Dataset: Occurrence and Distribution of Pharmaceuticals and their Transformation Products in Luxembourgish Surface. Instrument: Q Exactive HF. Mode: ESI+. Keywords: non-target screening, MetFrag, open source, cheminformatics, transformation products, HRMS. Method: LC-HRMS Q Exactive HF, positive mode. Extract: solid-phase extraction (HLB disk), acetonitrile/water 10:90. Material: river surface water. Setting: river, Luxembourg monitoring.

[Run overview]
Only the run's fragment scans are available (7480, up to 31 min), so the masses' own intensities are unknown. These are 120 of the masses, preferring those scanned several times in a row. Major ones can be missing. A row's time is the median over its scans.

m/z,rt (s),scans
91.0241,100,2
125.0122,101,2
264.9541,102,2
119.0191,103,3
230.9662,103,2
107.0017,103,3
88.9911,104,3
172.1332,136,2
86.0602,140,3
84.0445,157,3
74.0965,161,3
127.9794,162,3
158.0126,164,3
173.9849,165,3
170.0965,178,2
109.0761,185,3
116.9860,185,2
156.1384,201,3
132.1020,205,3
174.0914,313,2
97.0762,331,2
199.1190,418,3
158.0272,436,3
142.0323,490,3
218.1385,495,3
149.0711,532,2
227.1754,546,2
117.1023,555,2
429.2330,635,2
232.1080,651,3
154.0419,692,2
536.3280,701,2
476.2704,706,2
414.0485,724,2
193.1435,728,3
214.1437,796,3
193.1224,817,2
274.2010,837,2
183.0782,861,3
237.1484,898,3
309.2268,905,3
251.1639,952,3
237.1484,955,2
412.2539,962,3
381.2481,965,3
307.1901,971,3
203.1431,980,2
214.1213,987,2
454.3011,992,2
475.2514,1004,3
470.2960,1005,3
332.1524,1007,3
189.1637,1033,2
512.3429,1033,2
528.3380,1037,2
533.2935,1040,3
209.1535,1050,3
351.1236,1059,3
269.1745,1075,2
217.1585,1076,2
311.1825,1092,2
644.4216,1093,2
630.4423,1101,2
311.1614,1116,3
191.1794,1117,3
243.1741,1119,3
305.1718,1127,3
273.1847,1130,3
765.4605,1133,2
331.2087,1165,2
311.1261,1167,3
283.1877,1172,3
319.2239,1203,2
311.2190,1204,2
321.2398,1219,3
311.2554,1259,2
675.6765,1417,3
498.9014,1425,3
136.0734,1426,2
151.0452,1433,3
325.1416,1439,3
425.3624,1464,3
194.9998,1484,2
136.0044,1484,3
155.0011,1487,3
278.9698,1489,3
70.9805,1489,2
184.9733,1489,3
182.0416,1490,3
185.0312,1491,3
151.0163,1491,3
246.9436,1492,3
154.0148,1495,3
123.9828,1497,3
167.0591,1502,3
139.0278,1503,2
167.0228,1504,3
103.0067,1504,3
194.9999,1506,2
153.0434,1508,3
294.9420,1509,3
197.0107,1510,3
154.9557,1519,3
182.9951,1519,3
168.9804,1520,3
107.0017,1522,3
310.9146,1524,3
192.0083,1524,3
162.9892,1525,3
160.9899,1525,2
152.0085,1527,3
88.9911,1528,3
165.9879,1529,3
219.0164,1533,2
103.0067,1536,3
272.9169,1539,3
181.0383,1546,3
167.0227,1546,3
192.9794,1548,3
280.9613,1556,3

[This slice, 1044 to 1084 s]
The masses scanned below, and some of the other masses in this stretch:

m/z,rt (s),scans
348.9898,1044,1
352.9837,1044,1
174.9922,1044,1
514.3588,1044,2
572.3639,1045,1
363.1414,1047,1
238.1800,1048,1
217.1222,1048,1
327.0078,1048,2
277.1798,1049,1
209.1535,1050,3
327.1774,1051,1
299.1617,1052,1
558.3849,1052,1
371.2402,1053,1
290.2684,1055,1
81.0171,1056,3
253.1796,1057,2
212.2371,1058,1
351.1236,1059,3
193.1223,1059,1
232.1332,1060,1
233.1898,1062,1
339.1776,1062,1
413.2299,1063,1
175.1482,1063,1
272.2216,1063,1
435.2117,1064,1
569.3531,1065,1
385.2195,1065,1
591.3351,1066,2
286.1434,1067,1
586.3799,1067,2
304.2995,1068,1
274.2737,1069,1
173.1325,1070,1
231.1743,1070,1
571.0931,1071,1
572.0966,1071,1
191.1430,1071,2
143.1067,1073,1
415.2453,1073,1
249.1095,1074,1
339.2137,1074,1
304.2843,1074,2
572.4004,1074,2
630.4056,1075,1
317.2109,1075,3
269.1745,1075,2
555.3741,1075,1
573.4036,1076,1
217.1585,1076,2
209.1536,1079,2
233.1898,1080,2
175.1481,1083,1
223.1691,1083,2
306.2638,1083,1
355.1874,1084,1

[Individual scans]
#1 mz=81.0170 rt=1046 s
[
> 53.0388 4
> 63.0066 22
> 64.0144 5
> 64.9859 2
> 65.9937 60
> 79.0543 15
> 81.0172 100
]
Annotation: Losses from the precursor: H2O to 63.0066.

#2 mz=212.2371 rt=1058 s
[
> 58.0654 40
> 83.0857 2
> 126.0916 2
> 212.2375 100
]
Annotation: Ion formula C14H30N+; adduct and structure open.
Assigned peaks: 212.2375 C14H30N+ (precursor); 83.0857 C6H11+ (C8H19N lost); 58.0654 C3H8N+ (C11H22 lost)

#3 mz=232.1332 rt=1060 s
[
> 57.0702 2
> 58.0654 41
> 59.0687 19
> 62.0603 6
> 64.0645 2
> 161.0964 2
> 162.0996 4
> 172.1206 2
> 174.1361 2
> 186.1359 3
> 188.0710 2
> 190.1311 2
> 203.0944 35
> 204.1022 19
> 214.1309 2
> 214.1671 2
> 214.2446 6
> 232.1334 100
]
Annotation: C14H18NO2+; most likely C14H17NO2 as [M+H]+. No structure assigned.
Ranked candidates for C14H17NO2 [M+H]+: 7-Diethylamino-4-methylcoumarin, CCN(CC)c1ccc2c(C)cc(=O)oc2c1 (0.26); something else (0.74)
Assigned peaks: 232.1334 C14H18NO2+ (precursor); 204.1022 C12H14NO2+ (C2H4 lost); 203.0944 C12H13NO2+•; 188.0710 C11H10NO2+ (C3H8 lost); 161.0964 C11H13O+ (C3H5NO lost); 62.0603 C2H8NO+ (C12H10O lost); 58.0654 C3H8N+ (C11H10O2 lost); 57.0702 C4H9+ (C10H9NO2 lost)

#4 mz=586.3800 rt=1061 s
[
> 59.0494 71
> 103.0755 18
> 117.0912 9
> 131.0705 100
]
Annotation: C27H56NO12+; most likely C27H52O12 as [M+NH4]+. No structure assigned.
Assigned peaks: 131.0705 C6H11O3+; 117.0912 C6H13O2+; 103.0755 C5H11O2+; 59.0494 C3H7O+

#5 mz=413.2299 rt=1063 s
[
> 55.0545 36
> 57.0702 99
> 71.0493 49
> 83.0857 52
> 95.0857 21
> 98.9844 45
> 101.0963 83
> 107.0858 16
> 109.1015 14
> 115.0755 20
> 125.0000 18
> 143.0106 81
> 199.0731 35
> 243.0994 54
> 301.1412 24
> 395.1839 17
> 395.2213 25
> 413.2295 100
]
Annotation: C18H38O8P+; most likely C18H37O8P as [M+H]+. No structure assigned. Likely class: Organic phosphoric acids and derivatives.
Ranked candidates for C18H37O8P [M+H]+: bis(2-butoxyethyl) 2-(4-oxobutoxy)ethyl phosphate, CCCCOCCOP(=O)(OCCOCCCC)OCCOCCCC=O (0.12); CCCCOCCOP(=O)(OCCOCCCC)OCCOCCC(C)=O (in silico) (0.04); something else (0.84)
Assigned peaks: 413.2295 C18H38O8P+ (precursor); 395.2213 C18H36O7P+ (H2O lost); 301.1412 C11H26O7P+ (C7H12O lost); 243.0994 C8H20O6P+ (C10H18O2 lost); 199.0731 C6H16O5P+; 143.0106 C2H8O5P+; 125.0000 C2H6O4P+; 115.0755 C6H11O2+; 109.1015 C8H13+; 107.0858 C8H11+; 101.0963 C6H13O+; 98.9844 H4O4P+; 95.0857 C7H11+; 83.0857 C6H11+; 71.0493 C4H7O+; 57.0702 C4H9+; 55.0545 C4H7+

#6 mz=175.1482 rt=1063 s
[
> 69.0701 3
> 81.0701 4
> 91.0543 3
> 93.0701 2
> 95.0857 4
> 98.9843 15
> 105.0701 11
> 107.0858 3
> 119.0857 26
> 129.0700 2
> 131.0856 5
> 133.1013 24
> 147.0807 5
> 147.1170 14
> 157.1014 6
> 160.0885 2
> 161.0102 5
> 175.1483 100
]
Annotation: Ion formula C13H19+; adduct and structure open.
Ranked candidates for C13H20O [M+H-H2O]+: Ionone, CC(=O)C=CC1C(C)=CCCC1(C)C (0.10); 2,4,7-Tridecatrienal, CCCCCC=CCC=CC=CC=O (0.06); CCC=CC=CC=CC=CC(O)CC (in silico) (0.04); 6-prop-1-en-2-yl-2,3,4,4a,5,6,7,8-octahydronaphthalen-2-ol, C=C(C)C1CCC2=CC(O)CCC2C1 (0.04); C=CC=CCC(O)C=CC=CCCC (in silico) (0.03); something else (0.73)
Assigned peaks: 175.1483 C13H19+ (precursor); 147.1170 C11H15+ (C2H4 lost); 133.1013 C10H13+ (C3H6 lost); 131.0856 C10H11+ (C3H8 lost); 119.0857 C9H11+ (C4H8 lost); 107.0858 C8H11+ (C5H8 lost); 105.0701 C8H9+ (C5H10 lost); 95.0857 C7H11+ (C6H8 lost); 93.0701 C7H9+ (C6H10 lost); 91.0543 C7H7+ (C6H12 lost); 81.0701 C6H9+ (C7H10 lost); 69.0701 C5H9+ (C8H10 lost)

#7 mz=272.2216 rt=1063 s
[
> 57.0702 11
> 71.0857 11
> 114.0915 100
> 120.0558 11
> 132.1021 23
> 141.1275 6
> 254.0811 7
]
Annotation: C15H30NO3+; most likely C15H29NO3 as [M+H]+. No structure assigned. Likely class: Fatty Acyls.
Ranked candidates for C15H29NO3 [M+H]+: 6-(7-methyloctanoylamino)hexanoic acid, CC(C)CCCCCC(=O)NCCCCCC(=O)O (0.10); something else (0.90)
Assigned peaks: 141.1275 C9H17O+ (C6H13NO2 lost); 132.1021 C6H14NO2+ (C9H16O lost); 114.0915 C6H12NO+ (C9H18O2 lost); 71.0857 C5H11+; 57.0702 C4H9+

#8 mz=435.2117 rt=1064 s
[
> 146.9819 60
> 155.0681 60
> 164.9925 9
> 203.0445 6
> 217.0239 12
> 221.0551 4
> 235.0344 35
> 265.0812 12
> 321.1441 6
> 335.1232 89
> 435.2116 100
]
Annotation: Appears at about the same time as scan 5, and together they fit one molecule, C18H37O8P, as [M+H]+ there and [M+Na]+ here. That would make the ion C18H37NaO8P+.
Assigned peaks: 435.2116 C18H37NaO8P+ (precursor); 335.1232 C12H25NaO7P+ (C6H12O lost); 321.1441 C12H27NaO6P+ (C6H10O2 lost); 235.0344 C6H13NaO6P+; 221.0551 C6H15NaO5P+; 217.0239 C6H11NaO5P+; 203.0445 C6H13NaO4P+; 164.9925 C2H7NaO5P+; 155.0681 C6H12NaO3+; 146.9819 C2H5NaO4P+

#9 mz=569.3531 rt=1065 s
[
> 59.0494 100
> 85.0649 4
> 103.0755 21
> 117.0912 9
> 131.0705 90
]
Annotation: Comes out with scan 4, and together they fit one molecule, C27H52O12, as [M+NH4]+ there and [M+H]+ here. That would make the ion C27H53O12+.
Assigned peaks: 131.0705 C6H11O3+; 117.0912 C6H13O2+; 103.0755 C5H11O2+; 85.0649 C5H9O+; 59.0494 C3H7O+

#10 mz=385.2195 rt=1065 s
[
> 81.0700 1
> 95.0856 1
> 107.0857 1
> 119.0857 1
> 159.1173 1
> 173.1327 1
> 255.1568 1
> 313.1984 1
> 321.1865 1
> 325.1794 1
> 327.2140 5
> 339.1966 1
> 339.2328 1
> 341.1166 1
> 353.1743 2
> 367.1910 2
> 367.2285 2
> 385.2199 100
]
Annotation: Best ion formula, uncertain: C18H34NaO7+. This ion alone may not settle the call.
Assigned peaks: 385.2199 C18H34NaO7+ (precursor); 327.2140 C16H32NaO5+ (C2H2O2 lost); 313.1984 C15H30NaO5+ (C3H4O2 lost); 255.1568 C12H24NaO4+ (C6H10O3 lost); 173.1327 C13H17+; 159.1173 C12H15+; 119.0857 C9H11+; 107.0857 C8H11+; 95.0856 C7H11+; 81.0700 C6H9+

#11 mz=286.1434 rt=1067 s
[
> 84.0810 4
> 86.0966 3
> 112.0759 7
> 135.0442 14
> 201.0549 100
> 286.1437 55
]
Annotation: Putatively Piperine (C17H19NO3, [M+H]+): O=C(C=CC=Cc1ccc2c(c1)OCO2)N1CCCCC1. (Alkaloids and derivatives).
Assigned peaks: 286.1437 C17H20NO3+ (precursor); 201.0549 C12H9O3+ (C5H11N lost); 135.0442 C8H7O2+ (C9H13NO lost); 112.0759 C6H10NO+ (C11H10O2 lost); 86.0966 C5H12N+; 84.0810 C5H10N+ tetrahydropyridinium (piperidine type)

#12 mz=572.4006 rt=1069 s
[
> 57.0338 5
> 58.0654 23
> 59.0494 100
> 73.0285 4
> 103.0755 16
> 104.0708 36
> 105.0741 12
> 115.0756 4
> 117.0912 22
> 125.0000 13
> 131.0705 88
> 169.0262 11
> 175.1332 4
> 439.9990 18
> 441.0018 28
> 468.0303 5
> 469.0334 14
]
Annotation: Ion formula C27H58NO11+; adduct and structure open.
Assigned peaks: 131.0705 C6H11O3+; 117.0912 C6H13O2+; 103.0755 C5H11O2+; 59.0494 C3H7O+; 57.0338 C3H5O+

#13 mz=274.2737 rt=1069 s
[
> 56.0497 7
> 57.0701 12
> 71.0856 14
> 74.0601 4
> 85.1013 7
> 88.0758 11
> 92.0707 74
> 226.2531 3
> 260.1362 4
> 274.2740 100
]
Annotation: C16H36NO2+; most likely C16H35NO2 as [M+H]+. No structure assigned.
Assigned peaks: 274.2740 C16H36NO2+ (precursor); 92.0707 C3H10NO2+ (C13H26 lost); 88.0758 C4H10NO+ (C12H26O lost); 85.1013 C6H13+ (C10H23NO2 lost); 74.0601 C3H8NO+; 71.0856 C5H11+; 57.0701 C4H9+; 56.0497 C3H6N+

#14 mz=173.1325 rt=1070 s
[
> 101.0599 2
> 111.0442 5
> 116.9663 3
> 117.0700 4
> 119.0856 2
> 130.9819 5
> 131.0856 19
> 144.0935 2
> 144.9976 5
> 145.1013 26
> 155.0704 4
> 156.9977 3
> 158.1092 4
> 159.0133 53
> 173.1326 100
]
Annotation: Best ion formula, uncertain: C13H17+.

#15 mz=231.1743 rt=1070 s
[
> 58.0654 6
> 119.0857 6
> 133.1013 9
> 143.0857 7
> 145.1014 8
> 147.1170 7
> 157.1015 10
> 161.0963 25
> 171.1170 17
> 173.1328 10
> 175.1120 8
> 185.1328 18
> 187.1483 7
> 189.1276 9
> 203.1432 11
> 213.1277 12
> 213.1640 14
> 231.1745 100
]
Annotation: Ion formula C16H23O+; adduct and structure open.
Assigned peaks: 231.1745 C16H23O+ (precursor); 213.1640 C16H21+ (H2O lost); 203.1432 C14H19O+ (C2H4 lost); 189.1276 C13H17O+ (C3H6 lost); 187.1483 C14H19+ (C2H4O lost); 185.1328 C14H17+ (C2H6O lost); 175.1120 C12H15O+ (C4H8 lost); 173.1328 C13H17+ (C3H6O lost); 171.1170 C13H15+ (C3H8O lost); 161.0963 C11H13O+ (C5H10 lost); 157.1015 C12H13+ (C4H10O lost); 147.1170 C11H15+ (C5H8O lost); 145.1014 C11H13+ (C5H10O lost); 143.0857 C11H11+ (C5H12O lost); 133.1013 C10H13+ (C6H10O lost); 119.0857 C9H11+ (C7H12O lost)

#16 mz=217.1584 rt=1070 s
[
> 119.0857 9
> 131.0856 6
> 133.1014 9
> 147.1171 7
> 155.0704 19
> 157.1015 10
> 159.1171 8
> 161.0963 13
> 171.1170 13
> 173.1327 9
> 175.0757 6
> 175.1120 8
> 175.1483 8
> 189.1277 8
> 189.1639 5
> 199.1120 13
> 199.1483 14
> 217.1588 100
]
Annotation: Ion formula C15H21O+; adduct and structure open.
Assigned peaks: 217.1588 C15H21O+ (precursor); 199.1483 C15H19+ (H2O lost); 189.1639 C14H21+ (CO lost); 189.1277 C13H17O+ (C2H4 lost); 175.1483 C13H19+ (C2H2O lost); 175.1120 C12H15O+ (C3H6 lost); 173.1327 C13H17+ (C2H4O lost); 171.1170 C13H15+ (C2H6O lost); 161.0963 C11H13O+ (C4H8 lost); 159.1171 C12H15+ (C3H6O lost); 157.1015 C12H13+ (C3H8O lost); 147.1171 C11H15+ (C4H6O lost); 133.1014 C10H13+ (C5H8O lost); 131.0856 C10H11+ (C5H10O lost); 119.0857 C9H11+ (C6H10O lost)

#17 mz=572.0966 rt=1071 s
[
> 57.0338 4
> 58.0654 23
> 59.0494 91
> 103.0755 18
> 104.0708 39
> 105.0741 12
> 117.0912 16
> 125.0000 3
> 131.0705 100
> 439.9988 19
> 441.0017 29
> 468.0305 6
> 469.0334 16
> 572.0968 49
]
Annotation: Low-mass fragments fit 131.0705 C6H11O3+, 117.0912 C6H13O2+, 104.0708 C4H10NO2+, 103.0755 C5H11O2+, 59.0494 C3H7O+, 58.0654 C3H8N+.

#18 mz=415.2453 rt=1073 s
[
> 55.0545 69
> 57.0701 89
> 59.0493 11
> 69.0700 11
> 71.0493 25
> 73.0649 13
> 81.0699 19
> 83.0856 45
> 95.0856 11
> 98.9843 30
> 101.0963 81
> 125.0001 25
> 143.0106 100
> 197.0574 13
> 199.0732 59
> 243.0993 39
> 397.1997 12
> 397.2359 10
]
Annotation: C18H40O8P+; most likely C18H39O8P as [M+H]+. No structure assigned. Likely class: Organic phosphoric acids and derivatives.
Ranked candidates for C18H39O8P [M+H]+: bis(2-butoxyethyl) 2-(3-hydroxybutoxy)ethyl phosphate, CCCCOCCOP(=O)(OCCOCCCC)OCCOCCC(C)O (0.24); bis(2-butoxyethyl) 2-(4-hydroxybutoxy)ethyl phosphate, CCCCOCCOP(=O)(OCCOCCCC)OCCOCCCCO (0.11); bis(2-butoxyethyl) 2-(2-hydroxybutoxy)ethyl phosphate, CCCCOCCOP(=O)(OCCOCCCC)OCCOCC(O)CC (in silico) (0.04); something else (0.61)
Assigned peaks: 397.2359 C18H38O7P+ (H2O lost); 243.0993 C8H20O6P+ (C10H20O2 lost); 199.0732 C6H16O5P+; 197.0574 C6H14O5P+; 143.0106 C2H8O5P+; 125.0001 C2H6O4P+; 101.0963 C6H13O+; 98.9843 H4O4P+; 95.0856 C7H11+; 83.0856 C6H11+; 81.0699 C6H9+; 73.0649 C4H9O+; 71.0493 C4H7O+; 69.0700 C5H9+; 59.0493 C3H7O+; 57.0701 C4H9+; 55.0545 C4H7+

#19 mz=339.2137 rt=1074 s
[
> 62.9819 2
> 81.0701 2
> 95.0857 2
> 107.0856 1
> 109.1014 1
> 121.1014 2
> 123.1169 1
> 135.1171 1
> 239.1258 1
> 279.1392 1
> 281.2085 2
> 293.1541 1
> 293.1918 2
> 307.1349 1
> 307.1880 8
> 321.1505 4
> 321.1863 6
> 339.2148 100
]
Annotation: Losses from the precursor: CH4O to 307.1880. Low-mass fragments fit 135.1171 C10H15+, 123.1169 C9H15+, 121.1014 C9H13+, 109.1014 C8H13+, 107.0856 C8H11+, 95.0857 C7H11+, 81.0701 C6H9+.

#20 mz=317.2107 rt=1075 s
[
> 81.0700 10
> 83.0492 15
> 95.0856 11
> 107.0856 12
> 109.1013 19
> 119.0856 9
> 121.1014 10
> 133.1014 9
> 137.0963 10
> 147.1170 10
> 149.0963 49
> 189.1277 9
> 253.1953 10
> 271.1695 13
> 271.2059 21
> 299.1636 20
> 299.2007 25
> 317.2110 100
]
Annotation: Ion formula C20H29O3+; adduct and structure open.
Assigned peaks: 317.2110 C20H29O3+ (precursor); 299.2007 C20H27O2+ (H2O lost); 271.2059 C19H27O+ (CH2O2 lost); 271.1695 C18H23O2+ (C2H6O lost); 253.1953 C19H25+ (CH2O2 + H2O lost); 189.1277 C13H17O+ (C7H12O2 lost); 149.0963 C10H13O+ (C10H16O2 lost); 147.1170 C11H15+ (C9H14O3 lost); 137.0963 C9H13O+ (C11H16O2 lost); 133.1014 C10H13+ (C10H16O3 lost); 121.1014 C9H13+ (C11H16O3 lost); 119.0856 C9H11+ (C11H18O3 lost); 109.1013 C8H13+; 107.0856 C8H11+; 95.0856 C7H11+; 83.0492 C5H7O+; 81.0700 C6H9+

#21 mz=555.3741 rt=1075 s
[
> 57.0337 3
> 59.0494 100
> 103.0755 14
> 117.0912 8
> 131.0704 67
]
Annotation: Ion formula C27H55O11+; adduct and structure open.
Assigned peaks: 131.0704 C6H11O3+; 117.0912 C6H13O2+; 103.0755 C5H11O2+; 59.0494 C3H7O+

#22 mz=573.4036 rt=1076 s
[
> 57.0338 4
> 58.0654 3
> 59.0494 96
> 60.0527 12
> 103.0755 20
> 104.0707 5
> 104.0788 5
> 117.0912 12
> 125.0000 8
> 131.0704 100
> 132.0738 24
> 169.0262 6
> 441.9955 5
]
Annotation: C27H58NO11+; most likely C27H54O11 as [M+NH4]+. No structure assigned. What was isolated is the M+1 isotope of that ion.

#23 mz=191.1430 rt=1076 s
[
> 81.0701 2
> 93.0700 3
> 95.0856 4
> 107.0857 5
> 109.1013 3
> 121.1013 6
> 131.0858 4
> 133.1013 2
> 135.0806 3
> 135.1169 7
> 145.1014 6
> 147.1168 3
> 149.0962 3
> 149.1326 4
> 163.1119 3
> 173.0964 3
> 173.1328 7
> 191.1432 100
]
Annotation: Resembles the [M+H-2H2O]+ spectrum of Dihydrojasmonic Acid (CCCCCC1C(=O)CCC1CC(=O)O, m/z 177.1274); the precursor differs by +CH2. That gives C13H19O+. Probably one more CH2 (methylated form or homolog); the site is not known. The scaffold is a hypothesis.
Assigned peaks: 191.1432 C13H19O+ (precursor); 173.1328 C13H17+ (H2O lost); 163.1119 C11H15O+ (C2H4 lost); 149.1326 C11H17+ (C2H2O lost); 149.0962 C10H13O+ (C3H6 lost); 147.1168 C11H15+ (C2H4O lost); 145.1014 C11H13+ (C2H6O lost); 135.1169 C10H15+ (C3H4O lost); 135.0806 C9H11O+ (C4H8 lost); 133.1013 C10H13+ (C3H6O lost); 131.0858 C10H11+ (C3H8O lost); 121.1013 C9H13+ (C4H6O lost); 109.1013 C8H13+ (C5H6O lost); 107.0857 C8H11+ (C5H8O lost); 95.0856 C7H11+ (C6H8O lost); 93.0700 C7H9+ (C6H10O lost); 81.0701 C6H9+ (C7H10O lost)

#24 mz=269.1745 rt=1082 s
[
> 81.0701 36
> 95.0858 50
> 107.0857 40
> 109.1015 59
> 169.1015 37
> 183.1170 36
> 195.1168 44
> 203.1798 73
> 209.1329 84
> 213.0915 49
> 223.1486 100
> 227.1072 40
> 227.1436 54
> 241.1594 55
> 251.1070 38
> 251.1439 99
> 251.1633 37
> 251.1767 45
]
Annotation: Best ion formula, uncertain: C15H25O4+.

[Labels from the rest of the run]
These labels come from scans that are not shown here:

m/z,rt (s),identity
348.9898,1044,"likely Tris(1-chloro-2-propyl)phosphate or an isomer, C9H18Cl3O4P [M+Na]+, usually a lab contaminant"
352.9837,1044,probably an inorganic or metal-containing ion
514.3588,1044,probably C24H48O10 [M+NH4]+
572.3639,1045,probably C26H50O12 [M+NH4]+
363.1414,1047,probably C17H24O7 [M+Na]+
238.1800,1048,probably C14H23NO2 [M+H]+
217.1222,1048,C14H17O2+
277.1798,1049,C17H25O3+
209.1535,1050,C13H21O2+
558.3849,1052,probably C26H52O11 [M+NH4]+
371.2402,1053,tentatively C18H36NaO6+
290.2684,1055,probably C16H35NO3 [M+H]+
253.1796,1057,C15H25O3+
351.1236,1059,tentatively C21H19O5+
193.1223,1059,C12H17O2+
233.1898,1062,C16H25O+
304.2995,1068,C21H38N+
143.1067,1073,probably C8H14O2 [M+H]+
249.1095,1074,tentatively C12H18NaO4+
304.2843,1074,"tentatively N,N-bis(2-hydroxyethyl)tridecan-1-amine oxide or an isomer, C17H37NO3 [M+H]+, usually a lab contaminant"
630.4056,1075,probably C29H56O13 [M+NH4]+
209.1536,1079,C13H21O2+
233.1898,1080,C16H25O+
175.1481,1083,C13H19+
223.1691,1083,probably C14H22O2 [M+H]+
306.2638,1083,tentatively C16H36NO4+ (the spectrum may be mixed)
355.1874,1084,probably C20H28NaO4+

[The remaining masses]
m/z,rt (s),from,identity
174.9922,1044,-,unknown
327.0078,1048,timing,"probably [M+H]+ of the molecule that gives 348.9898 (likely Tris(1-chloro-2-propyl)phosphate or an isomer), usually a lab contaminant"
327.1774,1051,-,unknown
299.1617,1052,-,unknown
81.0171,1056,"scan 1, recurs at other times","unknown (perhaps background, or a peak's tail)"
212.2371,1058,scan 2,C14H30N+
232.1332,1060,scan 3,probably C14H17NO2 [M+H]+
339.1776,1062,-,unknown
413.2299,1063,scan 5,probably C18H37O8P [M+H]+
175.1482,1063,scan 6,C13H19+
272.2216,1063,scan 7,probably C15H29NO3 [M+H]+
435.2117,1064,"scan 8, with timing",probably [M+Na]+ of the molecule that gives 413.2299 (C18H37O8P)
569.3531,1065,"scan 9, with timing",probably [M+H]+ of the molecule that gives 586.3799 (C27H52O12)
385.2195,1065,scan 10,tentatively C18H34NaO7+
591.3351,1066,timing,probably [M+Na]+ of the molecule that gives 586.3799 (C27H52O12)
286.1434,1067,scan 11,"putatively Piperine, C17H19NO3 [M+H]+"
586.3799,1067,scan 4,probably C27H52O12 [M+NH4]+
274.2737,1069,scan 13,probably C16H35NO2 [M+H]+
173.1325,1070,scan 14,tentatively C13H17+
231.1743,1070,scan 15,C16H23O+
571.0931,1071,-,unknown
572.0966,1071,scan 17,unknown
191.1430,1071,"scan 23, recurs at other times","C13H19O+ (perhaps background, or a peak's tail)"
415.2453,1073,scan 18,probably C18H39O8P [M+H]+
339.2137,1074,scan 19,unknown
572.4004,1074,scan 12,C27H58NO11+
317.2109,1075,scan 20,C20H29O3+
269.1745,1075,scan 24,tentatively C15H25O4+
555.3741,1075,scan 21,C27H55O11+
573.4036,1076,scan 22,perhaps an isotope peak of C27H58NO11+
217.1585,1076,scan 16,C15H21O+

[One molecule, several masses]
- At 1044 s, 2 masses probably come from one molecule, likely Tris(1-chloro-2-propyl)phosphate or an isomer (C9H18Cl3O4P), usually a lab contaminant: 348.9898 [M+Na]+ and 327.0078 [M+H]+.
- At 1063 s, 2 masses probably come from one molecule, C18H37O8P: 413.2299 [M+H]+ and 435.2117 [M+Na]+.
- At 1067 s, 3 masses probably come from one molecule, C27H52O12: 586.3799 [M+NH4]+, 569.3531 [M+H]+ and 591.3351 [M+Na]+.